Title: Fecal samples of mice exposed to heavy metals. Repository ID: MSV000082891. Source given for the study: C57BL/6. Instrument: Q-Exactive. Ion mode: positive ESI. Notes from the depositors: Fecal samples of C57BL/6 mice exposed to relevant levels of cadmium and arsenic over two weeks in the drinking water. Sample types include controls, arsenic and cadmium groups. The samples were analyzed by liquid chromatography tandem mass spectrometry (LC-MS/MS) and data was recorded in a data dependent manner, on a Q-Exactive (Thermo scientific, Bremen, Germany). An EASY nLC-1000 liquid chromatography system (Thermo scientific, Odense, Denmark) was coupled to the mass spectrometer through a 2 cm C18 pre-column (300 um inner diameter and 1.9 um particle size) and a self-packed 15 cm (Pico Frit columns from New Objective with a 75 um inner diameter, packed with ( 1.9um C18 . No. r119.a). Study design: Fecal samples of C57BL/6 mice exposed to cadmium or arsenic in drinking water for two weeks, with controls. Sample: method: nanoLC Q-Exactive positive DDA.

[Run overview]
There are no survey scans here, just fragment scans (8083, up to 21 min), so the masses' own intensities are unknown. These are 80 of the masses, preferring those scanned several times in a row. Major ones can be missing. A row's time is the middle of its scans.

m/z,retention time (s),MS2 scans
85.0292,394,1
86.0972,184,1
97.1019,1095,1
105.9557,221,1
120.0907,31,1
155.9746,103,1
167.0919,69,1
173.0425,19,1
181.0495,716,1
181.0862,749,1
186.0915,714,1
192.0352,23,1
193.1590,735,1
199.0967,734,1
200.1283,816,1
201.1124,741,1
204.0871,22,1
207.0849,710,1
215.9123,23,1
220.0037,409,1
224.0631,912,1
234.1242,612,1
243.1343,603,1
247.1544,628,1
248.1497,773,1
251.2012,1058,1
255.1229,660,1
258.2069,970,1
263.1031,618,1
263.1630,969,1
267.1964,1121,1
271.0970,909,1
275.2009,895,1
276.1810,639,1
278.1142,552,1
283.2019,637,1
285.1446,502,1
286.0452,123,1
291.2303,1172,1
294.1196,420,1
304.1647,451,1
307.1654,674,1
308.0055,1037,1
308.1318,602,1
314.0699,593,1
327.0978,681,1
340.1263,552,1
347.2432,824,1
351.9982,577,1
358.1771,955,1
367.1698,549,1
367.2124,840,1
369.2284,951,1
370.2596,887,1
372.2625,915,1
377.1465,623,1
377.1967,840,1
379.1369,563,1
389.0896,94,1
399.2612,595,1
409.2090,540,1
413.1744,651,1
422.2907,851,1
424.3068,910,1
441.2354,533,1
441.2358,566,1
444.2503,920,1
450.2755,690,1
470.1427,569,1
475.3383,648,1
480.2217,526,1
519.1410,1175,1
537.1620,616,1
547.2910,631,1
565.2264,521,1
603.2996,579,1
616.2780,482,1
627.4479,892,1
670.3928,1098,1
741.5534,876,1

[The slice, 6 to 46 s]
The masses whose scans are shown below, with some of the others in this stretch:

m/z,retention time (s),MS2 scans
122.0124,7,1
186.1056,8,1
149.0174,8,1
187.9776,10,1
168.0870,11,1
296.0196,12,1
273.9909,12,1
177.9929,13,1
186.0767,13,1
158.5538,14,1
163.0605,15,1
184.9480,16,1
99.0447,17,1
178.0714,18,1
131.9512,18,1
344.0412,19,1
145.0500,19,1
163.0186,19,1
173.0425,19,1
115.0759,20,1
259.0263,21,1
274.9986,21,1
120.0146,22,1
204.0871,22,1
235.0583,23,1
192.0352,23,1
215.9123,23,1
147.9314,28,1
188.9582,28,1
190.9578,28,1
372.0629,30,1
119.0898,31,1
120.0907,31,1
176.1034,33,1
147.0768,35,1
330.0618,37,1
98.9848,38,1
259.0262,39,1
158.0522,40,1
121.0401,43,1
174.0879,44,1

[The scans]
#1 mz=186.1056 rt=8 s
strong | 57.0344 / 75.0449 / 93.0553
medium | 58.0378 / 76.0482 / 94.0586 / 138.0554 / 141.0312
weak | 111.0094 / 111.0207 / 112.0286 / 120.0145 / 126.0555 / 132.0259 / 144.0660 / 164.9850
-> Ion formula C6H17O6+; adduct and structure open. The selected precursor is its M+1 isotope peak. Confidence 0.98.

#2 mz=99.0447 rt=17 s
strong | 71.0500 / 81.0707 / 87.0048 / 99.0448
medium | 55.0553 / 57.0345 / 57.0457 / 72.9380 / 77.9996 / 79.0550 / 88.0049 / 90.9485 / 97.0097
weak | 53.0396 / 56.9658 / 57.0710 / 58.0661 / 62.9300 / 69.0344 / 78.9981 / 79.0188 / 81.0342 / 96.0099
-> Best ion formula, uncertain: C5H7O2+. Much of the strong signal is not assigned to this ion.

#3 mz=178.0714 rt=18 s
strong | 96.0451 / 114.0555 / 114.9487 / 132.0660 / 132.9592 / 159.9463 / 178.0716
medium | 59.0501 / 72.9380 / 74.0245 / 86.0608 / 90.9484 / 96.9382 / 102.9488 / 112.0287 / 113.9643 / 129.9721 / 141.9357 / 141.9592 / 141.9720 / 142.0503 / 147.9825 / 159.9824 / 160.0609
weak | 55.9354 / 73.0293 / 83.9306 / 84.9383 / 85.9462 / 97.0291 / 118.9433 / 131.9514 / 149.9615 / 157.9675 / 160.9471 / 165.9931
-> C6H12NO5+; most likely C6H11NO5 as [M+H]+. No structure assigned.

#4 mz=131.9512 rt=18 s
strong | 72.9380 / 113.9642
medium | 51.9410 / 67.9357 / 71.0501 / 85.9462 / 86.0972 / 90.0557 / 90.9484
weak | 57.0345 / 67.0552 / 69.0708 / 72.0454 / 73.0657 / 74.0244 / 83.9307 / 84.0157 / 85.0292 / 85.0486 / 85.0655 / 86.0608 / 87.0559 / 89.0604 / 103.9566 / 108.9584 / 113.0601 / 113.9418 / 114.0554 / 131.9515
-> Likely iron adduct ion: FeC3H3NNa+. Confidence 0.97.

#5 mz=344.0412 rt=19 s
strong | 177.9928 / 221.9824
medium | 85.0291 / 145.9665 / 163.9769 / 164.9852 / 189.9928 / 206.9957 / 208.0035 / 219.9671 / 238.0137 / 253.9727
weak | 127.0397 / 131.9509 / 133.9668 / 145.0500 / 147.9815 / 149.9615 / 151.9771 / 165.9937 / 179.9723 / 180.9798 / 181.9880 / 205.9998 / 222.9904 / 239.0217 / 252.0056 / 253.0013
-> Likely iron adduct ion: FeC10H16N4O6+. Confidence 0.81.

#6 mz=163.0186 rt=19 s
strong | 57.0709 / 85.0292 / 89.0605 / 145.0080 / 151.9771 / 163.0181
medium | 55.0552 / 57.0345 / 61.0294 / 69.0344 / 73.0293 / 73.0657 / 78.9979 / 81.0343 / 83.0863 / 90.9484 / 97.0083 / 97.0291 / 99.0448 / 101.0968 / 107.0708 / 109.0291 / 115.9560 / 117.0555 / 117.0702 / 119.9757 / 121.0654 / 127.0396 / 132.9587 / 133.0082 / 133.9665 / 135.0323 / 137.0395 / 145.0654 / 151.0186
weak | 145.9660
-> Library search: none. Formula: undetermined. Precursor loses H2O to 145.0080, CH2O to 133.0082. Small ions: 85.0292 C4H5O2+, 73.0293 C3H5O2+, 69.0344 C4H5O+, 61.0294 C2H5O2+, 57.0345 C3H5O+, 55.0552 C4H7+.

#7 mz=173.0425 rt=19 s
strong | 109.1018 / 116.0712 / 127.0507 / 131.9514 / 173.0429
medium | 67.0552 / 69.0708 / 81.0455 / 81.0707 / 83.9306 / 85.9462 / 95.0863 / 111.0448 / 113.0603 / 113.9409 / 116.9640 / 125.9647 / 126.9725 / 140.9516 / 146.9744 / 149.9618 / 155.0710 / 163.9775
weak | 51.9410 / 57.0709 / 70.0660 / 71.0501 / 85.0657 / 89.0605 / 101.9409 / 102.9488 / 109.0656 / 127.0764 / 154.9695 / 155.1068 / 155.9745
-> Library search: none. Formula: undetermined. Small ions: 127.0507 C5H7N2O2+, 89.0605 C4H9O2+, 81.0455 C4H5N2+, 71.0501 C4H7O+.

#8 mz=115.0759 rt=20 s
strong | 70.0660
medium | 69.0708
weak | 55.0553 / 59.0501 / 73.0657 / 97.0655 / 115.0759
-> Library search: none. Formula: undetermined. Precursor loses CH2O2 to 69.0708. Small ions: 97.0655 C6H9O+, 73.0657 C4H9O+, 70.0660 C4H8N+, 69.0708 C5H9+, 55.0553 C4H7+.

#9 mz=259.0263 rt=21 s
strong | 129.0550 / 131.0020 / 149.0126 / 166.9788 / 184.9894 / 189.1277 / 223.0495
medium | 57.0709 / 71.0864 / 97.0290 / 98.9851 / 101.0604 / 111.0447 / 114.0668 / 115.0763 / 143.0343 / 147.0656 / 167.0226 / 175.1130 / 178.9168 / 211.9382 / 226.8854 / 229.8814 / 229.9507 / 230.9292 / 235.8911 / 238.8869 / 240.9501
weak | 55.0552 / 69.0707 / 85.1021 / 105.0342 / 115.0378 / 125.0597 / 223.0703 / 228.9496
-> Likely metal adduct ion. Confidence 0.57.

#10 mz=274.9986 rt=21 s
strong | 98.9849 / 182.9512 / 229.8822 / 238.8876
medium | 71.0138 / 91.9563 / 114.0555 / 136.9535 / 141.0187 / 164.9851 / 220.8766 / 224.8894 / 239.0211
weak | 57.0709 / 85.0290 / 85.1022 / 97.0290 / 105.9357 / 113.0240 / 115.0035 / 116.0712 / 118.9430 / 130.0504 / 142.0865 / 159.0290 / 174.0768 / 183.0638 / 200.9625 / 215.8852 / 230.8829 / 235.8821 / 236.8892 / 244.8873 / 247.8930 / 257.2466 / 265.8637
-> Likely inorganic or metal-containing ion. Confidence 0.80.

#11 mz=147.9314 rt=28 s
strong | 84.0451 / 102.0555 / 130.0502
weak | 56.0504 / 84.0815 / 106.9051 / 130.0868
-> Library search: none. Formula: undetermined.

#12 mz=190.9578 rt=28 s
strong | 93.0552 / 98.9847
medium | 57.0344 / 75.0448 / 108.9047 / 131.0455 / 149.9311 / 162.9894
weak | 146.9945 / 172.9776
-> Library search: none. Formula: undetermined.

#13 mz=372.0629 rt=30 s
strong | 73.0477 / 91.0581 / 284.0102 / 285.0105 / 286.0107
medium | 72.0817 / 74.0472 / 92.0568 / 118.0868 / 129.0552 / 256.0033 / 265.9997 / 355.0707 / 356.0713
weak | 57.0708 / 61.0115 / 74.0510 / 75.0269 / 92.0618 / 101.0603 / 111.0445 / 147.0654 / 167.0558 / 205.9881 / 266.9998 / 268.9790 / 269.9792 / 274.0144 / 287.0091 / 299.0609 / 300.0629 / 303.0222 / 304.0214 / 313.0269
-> Likely iron adduct ion: FeC12H25O7Cl+. Confidence 0.51.

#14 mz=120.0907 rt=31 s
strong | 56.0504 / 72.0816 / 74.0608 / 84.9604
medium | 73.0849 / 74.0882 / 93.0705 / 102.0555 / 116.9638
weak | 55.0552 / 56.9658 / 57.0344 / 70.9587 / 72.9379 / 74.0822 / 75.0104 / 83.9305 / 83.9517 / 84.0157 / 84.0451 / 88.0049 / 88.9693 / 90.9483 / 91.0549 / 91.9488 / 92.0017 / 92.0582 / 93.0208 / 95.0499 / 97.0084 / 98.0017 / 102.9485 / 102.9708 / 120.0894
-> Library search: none. Formula: undetermined. Small ions: 74.0608 C3H8NO+, 72.0816 C4H10N+, 55.0552 C4H7+.

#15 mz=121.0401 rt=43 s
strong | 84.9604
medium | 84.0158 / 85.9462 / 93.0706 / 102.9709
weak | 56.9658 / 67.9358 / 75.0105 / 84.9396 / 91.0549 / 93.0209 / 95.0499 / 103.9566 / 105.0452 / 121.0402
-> Best ion formula, uncertain: C6H5N2O+. Another ion of the same compound would help confirm this. Much of the strong signal is not assigned to this ion.

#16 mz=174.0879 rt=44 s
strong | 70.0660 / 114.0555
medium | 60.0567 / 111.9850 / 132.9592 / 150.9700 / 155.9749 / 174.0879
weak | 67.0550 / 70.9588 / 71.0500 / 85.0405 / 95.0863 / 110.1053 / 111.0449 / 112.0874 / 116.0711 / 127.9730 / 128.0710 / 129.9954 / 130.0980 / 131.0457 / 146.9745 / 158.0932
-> Best ion formula, uncertain: C6H12N3O3+. Confidence 0.54.
Possible structures for C6H11N3O3 [M+H]+ (probability): 2-oxoarginine, N=C(N)NCCCC(=O)C(=O)O, p=0.26 | not listed, p=0.74
Peaks: m/z 174.0879 C6H12N3O3+ (precursor) | m/z 116.0711 C5H10NO2+ (loss of CH2N2O) | m/z 114.0555 C5H8NO2+ (loss of CH4N2O) | m/z 71.0500 C4H7O+ (loss of C2H5N3O2) | m/z 70.0660 C4H8N+ (loss of C2H4N2O3)

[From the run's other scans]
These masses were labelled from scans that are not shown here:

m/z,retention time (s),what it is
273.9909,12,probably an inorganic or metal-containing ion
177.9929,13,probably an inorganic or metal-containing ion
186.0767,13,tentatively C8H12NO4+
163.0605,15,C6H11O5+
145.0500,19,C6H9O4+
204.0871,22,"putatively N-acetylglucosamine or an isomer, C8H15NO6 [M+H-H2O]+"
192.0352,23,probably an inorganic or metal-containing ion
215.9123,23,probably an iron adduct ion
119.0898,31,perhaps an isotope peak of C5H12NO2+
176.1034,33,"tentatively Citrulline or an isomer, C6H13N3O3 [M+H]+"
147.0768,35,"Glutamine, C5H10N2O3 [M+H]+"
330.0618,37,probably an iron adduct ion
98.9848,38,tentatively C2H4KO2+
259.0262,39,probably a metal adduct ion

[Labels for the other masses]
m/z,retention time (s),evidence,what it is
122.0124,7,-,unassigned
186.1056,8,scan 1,perhaps an isotope peak of C6H17O6+
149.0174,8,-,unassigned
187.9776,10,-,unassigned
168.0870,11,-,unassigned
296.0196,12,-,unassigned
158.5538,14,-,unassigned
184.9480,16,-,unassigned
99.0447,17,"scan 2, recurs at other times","tentatively C5H7O2+ (the spectrum may be mixed) (perhaps background, or a peak's tail)"
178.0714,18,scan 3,probably C6H11NO5 [M+H]+
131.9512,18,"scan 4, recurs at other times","probably an iron adduct ion (perhaps background, or a peak's tail)"
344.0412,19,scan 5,probably an iron adduct ion
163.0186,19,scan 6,unassigned
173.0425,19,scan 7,unassigned
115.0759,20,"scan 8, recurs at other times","unassigned (perhaps background, or a peak's tail)"
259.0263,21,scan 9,probably a metal adduct ion
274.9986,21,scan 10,probably an inorganic or metal-containing ion
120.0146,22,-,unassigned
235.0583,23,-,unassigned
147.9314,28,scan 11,unassigned
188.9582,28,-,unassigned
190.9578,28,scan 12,unassigned
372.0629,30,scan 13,probably an iron adduct ion
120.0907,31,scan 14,unassigned
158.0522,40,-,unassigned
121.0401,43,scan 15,tentatively C6H5N2O+ (the spectrum may be mixed)
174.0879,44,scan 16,tentatively C6H12N3O3+